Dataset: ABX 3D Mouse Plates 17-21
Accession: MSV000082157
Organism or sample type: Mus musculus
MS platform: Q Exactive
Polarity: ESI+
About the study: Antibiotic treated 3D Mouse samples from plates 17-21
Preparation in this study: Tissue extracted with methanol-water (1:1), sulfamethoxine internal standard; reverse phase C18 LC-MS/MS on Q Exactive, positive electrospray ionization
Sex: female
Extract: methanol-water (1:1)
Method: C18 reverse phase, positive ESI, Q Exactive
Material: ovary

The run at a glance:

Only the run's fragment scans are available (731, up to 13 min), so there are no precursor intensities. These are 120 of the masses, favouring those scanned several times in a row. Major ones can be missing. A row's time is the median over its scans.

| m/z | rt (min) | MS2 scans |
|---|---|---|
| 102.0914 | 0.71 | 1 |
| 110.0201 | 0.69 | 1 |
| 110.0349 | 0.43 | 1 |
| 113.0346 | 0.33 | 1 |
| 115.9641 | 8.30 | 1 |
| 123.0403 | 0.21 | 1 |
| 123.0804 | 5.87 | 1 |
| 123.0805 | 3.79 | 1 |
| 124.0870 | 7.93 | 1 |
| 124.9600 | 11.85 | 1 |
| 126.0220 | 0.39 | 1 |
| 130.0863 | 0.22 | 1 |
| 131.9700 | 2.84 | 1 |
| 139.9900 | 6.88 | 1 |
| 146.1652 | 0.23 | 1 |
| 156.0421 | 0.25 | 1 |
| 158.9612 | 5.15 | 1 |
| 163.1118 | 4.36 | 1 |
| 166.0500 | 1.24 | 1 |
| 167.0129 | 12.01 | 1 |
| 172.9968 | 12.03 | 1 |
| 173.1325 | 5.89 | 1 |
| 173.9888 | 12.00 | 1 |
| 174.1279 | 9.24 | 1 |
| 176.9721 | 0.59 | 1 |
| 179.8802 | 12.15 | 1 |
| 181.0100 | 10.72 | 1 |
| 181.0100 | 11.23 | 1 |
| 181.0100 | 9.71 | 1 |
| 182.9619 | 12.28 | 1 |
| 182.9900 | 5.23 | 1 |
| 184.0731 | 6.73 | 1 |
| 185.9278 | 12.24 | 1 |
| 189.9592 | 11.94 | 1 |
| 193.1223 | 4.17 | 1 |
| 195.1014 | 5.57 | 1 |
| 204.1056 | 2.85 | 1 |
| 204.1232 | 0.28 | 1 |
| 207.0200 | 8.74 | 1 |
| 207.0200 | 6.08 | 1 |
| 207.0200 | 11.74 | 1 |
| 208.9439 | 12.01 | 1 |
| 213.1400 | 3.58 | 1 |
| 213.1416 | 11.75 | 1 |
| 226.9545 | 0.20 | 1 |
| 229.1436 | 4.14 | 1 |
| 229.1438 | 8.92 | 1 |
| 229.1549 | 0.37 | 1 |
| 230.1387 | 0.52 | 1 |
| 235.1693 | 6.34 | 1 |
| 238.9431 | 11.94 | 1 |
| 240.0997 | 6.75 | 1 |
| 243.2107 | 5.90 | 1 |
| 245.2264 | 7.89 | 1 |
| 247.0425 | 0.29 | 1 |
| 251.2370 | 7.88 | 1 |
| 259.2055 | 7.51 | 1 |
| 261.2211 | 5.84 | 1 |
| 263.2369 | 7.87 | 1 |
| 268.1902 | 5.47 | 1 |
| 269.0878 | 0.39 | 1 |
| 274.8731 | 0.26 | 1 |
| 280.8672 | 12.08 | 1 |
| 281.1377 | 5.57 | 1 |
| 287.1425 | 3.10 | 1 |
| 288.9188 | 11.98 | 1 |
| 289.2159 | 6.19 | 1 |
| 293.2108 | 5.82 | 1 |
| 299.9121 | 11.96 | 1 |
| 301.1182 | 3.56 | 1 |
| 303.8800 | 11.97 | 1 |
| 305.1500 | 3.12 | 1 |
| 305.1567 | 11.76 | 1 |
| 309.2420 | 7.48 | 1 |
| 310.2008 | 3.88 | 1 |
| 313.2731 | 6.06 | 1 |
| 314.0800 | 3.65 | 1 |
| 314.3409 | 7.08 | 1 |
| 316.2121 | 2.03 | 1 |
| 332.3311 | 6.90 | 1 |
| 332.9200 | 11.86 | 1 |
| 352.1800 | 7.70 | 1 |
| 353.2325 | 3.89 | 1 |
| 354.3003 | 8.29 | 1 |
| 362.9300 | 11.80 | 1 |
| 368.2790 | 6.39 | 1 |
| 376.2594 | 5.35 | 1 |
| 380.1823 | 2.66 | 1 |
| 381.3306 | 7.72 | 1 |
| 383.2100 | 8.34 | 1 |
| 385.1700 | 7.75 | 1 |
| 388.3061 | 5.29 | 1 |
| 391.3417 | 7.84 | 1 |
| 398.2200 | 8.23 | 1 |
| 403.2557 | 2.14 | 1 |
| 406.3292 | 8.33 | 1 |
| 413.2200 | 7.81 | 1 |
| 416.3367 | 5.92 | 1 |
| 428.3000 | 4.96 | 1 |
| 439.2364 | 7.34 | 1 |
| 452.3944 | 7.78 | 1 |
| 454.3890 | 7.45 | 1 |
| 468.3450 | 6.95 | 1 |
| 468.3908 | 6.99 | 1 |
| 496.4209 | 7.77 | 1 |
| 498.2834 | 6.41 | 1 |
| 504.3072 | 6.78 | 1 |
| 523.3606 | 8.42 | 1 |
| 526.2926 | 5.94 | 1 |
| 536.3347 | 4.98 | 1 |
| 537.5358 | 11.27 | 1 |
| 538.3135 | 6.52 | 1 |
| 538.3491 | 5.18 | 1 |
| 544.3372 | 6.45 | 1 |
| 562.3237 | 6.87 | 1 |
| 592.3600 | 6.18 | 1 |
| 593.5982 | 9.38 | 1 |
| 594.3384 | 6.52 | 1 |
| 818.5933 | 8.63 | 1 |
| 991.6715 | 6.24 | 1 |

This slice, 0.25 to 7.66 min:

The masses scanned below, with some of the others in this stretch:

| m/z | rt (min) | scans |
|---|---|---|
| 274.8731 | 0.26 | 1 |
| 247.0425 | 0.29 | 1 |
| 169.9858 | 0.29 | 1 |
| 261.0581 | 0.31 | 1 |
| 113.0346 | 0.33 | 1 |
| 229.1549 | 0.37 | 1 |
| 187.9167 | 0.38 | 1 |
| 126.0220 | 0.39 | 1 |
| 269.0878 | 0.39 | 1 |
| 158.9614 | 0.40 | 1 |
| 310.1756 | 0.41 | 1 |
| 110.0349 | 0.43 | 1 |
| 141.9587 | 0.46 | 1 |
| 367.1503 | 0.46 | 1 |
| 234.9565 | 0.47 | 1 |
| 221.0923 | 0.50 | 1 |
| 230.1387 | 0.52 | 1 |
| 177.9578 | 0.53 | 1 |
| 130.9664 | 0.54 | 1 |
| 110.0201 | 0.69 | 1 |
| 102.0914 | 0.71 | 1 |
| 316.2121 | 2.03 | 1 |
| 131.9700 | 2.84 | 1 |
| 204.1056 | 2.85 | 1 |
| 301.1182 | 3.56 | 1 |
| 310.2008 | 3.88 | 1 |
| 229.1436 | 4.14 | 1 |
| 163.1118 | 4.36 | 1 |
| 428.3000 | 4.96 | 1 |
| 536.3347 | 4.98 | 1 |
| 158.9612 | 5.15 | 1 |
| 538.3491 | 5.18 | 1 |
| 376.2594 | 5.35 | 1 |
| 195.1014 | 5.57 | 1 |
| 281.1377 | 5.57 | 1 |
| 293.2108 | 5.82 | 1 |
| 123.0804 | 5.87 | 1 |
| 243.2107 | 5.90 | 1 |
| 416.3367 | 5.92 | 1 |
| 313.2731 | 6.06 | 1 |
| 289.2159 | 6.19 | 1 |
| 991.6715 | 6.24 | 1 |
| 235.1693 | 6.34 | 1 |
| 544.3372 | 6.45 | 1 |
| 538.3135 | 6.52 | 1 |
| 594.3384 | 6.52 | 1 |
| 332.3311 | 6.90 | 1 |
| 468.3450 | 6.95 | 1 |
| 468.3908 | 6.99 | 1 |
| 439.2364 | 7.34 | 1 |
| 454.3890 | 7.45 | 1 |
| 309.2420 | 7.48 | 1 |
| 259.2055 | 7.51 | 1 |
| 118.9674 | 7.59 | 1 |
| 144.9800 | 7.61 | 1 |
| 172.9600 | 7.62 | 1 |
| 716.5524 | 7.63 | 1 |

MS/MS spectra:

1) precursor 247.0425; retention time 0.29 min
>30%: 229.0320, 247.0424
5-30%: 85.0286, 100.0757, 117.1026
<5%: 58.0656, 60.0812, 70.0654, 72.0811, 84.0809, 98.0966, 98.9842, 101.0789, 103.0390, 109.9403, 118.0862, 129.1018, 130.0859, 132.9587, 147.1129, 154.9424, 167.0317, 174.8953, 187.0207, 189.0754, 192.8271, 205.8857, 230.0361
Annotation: Precursor loses H2O to 229.0320. Small ions: 103.0390 C4H7O3+, 85.0286 C4H5O2+. Candidate ion formulas, none certain: C5H15N2O5S2+ 0.19.

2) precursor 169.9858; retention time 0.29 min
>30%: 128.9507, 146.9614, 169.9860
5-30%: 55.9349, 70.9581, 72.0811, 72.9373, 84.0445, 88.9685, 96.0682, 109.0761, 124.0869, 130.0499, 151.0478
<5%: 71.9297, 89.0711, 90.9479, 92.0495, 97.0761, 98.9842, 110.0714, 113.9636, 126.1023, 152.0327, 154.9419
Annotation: Likely inorganic or metal-containing ion.

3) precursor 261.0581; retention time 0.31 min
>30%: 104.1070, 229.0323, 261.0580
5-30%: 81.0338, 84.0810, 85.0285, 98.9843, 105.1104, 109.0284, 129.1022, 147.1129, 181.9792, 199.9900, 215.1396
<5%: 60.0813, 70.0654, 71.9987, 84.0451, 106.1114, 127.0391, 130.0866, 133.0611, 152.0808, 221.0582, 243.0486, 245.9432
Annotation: Precursor loses CH4O to 229.0323. Small ions: 109.0284 C6H5O2+, 85.0285 C4H5O2+, 81.0338 C5H5O+, 60.0813 C3H10N+.

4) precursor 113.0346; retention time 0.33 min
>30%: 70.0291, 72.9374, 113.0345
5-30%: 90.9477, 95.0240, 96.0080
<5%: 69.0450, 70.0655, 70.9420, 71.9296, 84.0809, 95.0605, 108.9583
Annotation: Likely Uracil, O=c1cc[nH]c(=O)[nH]1 (C4H4N2O2, [M+H]+).
Chance of each structure for C4H4N2O2 [M+H]+: 0.79 Uracil, O=c1cc[nH]c(=O)[nH]1; 0.21 something else
Fragment ions: 70.0291 = C3H4NO+ (loss of HNCO); 95.0240 = C4H3N2O+ (loss of H2O); 96.0080 = C4H2NO2+ (loss of NH3); 113.0345 = precursor

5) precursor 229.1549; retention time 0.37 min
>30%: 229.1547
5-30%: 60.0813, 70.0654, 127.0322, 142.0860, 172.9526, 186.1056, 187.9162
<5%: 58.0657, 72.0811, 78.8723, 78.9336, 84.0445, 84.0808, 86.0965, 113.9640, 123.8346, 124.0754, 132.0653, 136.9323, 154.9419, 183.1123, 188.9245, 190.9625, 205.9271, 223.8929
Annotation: Ion C11H21N2O3+, likely [M+H]+ of C11H20N2O3; structure open. This scan alone may not settle the call.
Fragment ions: 58.0657 = C3H8N+ (loss of C8H13NO3); 60.0813 = C3H10N+ (loss of C8H11NO3); 70.0654 = C4H8N+ (loss of C7H13NO3); 72.0811 = C4H10N+ (loss of C7H11NO3); 84.0445 = C4H6NO+ (loss of C7H15NO2); 84.0808 = C5H10N+ (loss of C6H11NO3); 86.0965 = C5H12N+ (loss of C6H9NO3); 124.0754 = C7H10NO+ (loss of C4H11NO2); 132.0653 = C5H10NO3+ (loss of C6H11N); 142.0860 = C7H12NO2+ (loss of C4H9NO); 183.1123 = C9H15N2O2+ (loss of C2H6O); 229.1547 = precursor

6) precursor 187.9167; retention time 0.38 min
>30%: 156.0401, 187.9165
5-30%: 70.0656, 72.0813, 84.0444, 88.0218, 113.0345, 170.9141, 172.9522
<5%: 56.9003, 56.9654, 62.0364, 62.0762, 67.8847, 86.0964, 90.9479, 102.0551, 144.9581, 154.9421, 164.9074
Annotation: Unknown.

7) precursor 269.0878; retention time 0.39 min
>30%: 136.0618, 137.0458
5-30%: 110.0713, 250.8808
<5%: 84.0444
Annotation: Likely Inosine, O=c1nc[nH]c2c1ncn2C1OC(CO)C(O)C1O (C10H12N4O5, [M+H]+).
Chance of each structure for C10H12N4O5 [M+H]+: 0.88 Inosine, O=c1nc[nH]c2c1ncn2C1OC(CO)C(O)C1O; 0.12 something else
Fragment ions: 84.0444 = C4H6NO+ (loss of C6H7N3O4); 110.0713 = C5H8N3+ (loss of C5H5NO5); 137.0458 = C5H5N4O+ from *n1cnc2c(=O)nc[nH]c21

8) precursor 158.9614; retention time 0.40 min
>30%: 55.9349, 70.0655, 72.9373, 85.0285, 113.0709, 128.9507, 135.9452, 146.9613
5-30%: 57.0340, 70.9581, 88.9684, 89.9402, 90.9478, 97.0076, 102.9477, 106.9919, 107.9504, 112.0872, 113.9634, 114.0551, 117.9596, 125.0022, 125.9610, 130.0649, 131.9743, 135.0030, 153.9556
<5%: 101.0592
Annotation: Likely salt cluster ion.

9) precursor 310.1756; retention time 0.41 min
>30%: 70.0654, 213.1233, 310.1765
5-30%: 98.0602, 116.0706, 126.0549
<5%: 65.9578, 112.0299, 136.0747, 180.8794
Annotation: [M+H]+ of C15H23N3O4; probably Pro-Pro-Pro, O=C(O)C1CCCN1C(=O)C1CCCN1C(=O)C1CCCN1 or a near isomer. Class: Polypeptides.
Fragment ions: 70.0654 = C4H8N+; 98.0602 = C5H8NO+; 116.0706 = C5H10NO2+ (loss of C10H14N2O2); 126.0549 = C6H8NO2+ (loss of C9H16N2O2); 136.0747 = C8H10NO+ (loss of C7H14N2O3); 213.1233 = C10H17N2O3+ (loss of C5H7NO); 310.1765 = precursor

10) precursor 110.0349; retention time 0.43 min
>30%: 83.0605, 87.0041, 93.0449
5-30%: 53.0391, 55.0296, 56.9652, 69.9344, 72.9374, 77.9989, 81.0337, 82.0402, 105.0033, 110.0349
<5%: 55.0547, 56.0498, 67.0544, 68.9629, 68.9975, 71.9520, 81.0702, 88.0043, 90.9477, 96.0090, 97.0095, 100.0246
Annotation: Ion formula probably C4H4N3O+. The call may need more than this one scan. Some main peaks are unassigned, so the spectrum may be mixed.

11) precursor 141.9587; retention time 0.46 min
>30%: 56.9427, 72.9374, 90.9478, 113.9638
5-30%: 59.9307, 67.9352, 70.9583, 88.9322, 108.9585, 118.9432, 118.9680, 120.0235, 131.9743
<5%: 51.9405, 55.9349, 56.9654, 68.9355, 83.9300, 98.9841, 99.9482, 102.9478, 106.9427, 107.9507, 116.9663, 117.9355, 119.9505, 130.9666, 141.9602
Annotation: Likely inorganic or metal-containing ion.

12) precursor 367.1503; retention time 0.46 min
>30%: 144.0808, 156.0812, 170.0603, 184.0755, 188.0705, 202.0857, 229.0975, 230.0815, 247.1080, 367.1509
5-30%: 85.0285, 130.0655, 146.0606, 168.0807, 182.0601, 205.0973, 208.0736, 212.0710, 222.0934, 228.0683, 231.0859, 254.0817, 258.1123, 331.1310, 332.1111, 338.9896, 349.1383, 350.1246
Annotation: Precursor loses NH3 to 350.1246. Candidate ion formulas, none certain: C17H23N2O7+ 0.90. Top candidate: [M+H]+ of C17H22N2O7. Under C17H23N2O7+: fragment formulas: 350.1246 C17H20NO7+, 349.1383 C17H21N2O6+, 258.1123 C15H16NO3+, 254.0817 C15H12NO3+, 247.1080 C13H15N2O3+, 230.0815 C13H12NO3+, 229.0975 C13H13N2O2+, 205.0973 C11H13N2O2+, 202.0857 C12H12NO2+, 188.0705 C11H10NO2+, 184.0755 C12H10NO+, 182.0601 C12H8NO+, 170.0603 C11H8NO+, 168.0807 C12H10N+, 156.0812 C11H10N+, 146.0606 C9H8NO+, 144.0808 C10H10N+, 130.0655 C9H8N+, 85.0285 C4H5O2+.

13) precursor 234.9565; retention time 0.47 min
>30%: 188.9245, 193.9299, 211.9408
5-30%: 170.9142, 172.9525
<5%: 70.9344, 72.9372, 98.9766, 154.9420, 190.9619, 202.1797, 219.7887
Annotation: Likely inorganic or metal-containing ion.

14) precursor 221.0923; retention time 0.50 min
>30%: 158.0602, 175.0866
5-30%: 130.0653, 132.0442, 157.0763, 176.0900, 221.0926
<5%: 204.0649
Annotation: Tentatively Oxindolylalanine, NC(CC1C(=O)Nc2ccccc21)C(=O)O (C11H12N2O3, [M+H]+).
Chance of each structure for C11H12N2O3 [M+H]+: 0.64 Oxindolylalanine, NC(CC1C(=O)Nc2ccccc21)C(=O)O; 0.04 O=C(O)C1CC2c3ccccc3NOC2N1; 0.04 2-(3-amino-2-oxo-3,4-dihydro-1H-quinolin-4-yl)acetic acid, NC1C(=O)Nc2ccccc2C1CC(=O)O; 0.03 O=C(O)C1CC2(O)c3ccccc3NC2N1; 0.25 something else
Fragment ions: 130.0653 = C9H8N+ (loss of C2H5NO3); 132.0442 = C8H6NO+ (loss of C3H7NO2); 157.0763 = C10H9N2+ (loss of CH2O2 + H2O); 158.0602 = C10H8NO+ (loss of CH5NO2); 175.0866 = C10H11N2O+ (loss of CH2O2); 221.0926 = precursor

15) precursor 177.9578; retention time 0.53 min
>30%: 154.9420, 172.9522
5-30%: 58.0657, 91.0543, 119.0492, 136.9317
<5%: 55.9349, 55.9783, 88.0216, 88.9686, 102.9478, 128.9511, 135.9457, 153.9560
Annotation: Likely inorganic or metal-containing ion.

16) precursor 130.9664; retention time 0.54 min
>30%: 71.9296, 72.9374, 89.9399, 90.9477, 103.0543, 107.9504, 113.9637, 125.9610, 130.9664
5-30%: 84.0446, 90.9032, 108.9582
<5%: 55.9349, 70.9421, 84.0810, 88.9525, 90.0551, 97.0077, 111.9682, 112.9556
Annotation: Likely inorganic or metal-containing ion.

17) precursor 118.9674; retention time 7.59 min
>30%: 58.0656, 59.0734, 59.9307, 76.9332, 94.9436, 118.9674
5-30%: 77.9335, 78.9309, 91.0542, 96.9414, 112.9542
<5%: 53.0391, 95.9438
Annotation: Likely inorganic or metal-containing ion.

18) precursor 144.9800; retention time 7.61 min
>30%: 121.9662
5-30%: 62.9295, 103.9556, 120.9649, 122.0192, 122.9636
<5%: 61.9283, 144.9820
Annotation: Likely inorganic or metal-containing ion.

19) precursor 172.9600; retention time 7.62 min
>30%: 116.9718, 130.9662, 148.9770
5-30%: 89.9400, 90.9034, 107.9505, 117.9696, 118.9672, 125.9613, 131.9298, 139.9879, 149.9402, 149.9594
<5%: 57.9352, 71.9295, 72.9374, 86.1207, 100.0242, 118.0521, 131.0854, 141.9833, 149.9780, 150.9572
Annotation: Likely inorganic or metal-containing ion.

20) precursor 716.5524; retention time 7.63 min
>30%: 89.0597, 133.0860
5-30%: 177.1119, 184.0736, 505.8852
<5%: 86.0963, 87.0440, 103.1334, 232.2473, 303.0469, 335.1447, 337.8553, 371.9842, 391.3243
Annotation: Tentatively CCCCCCCCCCCCCCOCCOCCOCCOCCOCCOCCOCCOCCOCCOCCOCCO or a related isomer (C36H74O12, [M+NH4]+). Class: Organooxygen compounds.
Fragment ions: 87.0440 = C4H7O2+; 89.0597 = C4H9O2+; 133.0860 = C6H13O3+; 177.1119 = C8H17O4+

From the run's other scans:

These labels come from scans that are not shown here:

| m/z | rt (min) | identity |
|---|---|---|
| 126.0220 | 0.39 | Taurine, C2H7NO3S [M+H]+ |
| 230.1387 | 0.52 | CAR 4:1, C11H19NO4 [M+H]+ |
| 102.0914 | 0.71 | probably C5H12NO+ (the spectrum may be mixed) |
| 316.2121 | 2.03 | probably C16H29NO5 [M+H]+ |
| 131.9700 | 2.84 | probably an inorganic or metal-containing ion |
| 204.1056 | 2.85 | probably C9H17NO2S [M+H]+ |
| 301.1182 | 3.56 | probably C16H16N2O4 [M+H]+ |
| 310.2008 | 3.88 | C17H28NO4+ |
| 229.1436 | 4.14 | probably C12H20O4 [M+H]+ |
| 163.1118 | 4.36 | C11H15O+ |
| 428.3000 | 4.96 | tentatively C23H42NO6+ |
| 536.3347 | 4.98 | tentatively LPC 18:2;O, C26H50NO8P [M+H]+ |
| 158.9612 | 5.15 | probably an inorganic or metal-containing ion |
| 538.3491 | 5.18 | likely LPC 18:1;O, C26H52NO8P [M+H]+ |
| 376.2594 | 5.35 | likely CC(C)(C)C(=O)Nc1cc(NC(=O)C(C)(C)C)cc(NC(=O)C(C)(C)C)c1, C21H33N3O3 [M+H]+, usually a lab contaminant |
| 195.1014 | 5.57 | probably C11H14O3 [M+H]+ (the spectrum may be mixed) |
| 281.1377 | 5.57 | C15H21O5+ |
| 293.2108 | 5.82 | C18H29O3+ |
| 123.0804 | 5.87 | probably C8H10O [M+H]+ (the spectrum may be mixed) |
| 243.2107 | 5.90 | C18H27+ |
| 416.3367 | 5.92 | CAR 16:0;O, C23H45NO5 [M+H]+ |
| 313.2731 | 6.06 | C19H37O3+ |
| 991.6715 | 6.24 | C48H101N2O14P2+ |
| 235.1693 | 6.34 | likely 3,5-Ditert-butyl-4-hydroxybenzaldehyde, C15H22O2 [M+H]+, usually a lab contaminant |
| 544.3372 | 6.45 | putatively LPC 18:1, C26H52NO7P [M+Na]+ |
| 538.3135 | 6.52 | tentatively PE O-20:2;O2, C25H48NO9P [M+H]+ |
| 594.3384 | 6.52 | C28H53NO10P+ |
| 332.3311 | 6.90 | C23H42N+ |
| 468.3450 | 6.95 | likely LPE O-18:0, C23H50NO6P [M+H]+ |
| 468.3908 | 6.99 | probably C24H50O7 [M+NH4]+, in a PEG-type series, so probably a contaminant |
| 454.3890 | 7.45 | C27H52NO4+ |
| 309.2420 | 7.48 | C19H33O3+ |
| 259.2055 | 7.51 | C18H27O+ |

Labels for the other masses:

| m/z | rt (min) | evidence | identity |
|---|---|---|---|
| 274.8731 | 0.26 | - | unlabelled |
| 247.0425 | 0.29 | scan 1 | unlabelled |
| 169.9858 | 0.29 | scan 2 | probably an inorganic or metal-containing ion |
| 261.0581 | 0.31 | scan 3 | unlabelled |
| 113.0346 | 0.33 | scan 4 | likely Uracil, C4H4N2O2 [M+H]+ |
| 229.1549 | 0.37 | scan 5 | probably C11H20N2O3 [M+H]+ |
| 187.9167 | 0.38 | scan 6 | unlabelled |
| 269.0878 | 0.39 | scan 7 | likely Inosine, C10H12N4O5 [M+H]+ |
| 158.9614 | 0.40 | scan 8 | probably a salt cluster ion |
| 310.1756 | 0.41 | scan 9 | likely Pro-Pro-Pro or an isomer, C15H23N3O4 [M+H]+ |
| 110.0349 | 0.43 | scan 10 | tentatively C4H4N3O+ (the spectrum may be mixed) |
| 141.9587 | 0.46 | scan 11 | probably an inorganic or metal-containing ion |
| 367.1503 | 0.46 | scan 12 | unlabelled |
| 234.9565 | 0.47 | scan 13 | probably an inorganic or metal-containing ion |
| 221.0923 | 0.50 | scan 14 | tentatively Oxindolylalanine, C11H12N2O3 [M+H]+ |
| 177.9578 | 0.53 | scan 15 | probably an inorganic or metal-containing ion |
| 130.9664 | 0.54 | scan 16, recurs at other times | probably an inorganic or metal-containing ion (perhaps background, or a peak's tail) |
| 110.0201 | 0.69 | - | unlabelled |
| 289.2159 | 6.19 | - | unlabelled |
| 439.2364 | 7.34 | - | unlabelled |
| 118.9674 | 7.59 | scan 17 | probably an inorganic or metal-containing ion |
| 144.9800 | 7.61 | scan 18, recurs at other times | probably an inorganic or metal-containing ion (perhaps background, or a peak's tail) |
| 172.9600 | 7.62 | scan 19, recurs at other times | probably an inorganic or metal-containing ion (perhaps background, or a peak's tail) |
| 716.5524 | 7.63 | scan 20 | tentatively CCCCCCCCCCCCCCOCCOCCOCCOCCOCCOCCOCCOCCOCCOCCOCCO or an isomer, C36H74O12 [M+NH4]+, usually a lab contaminant |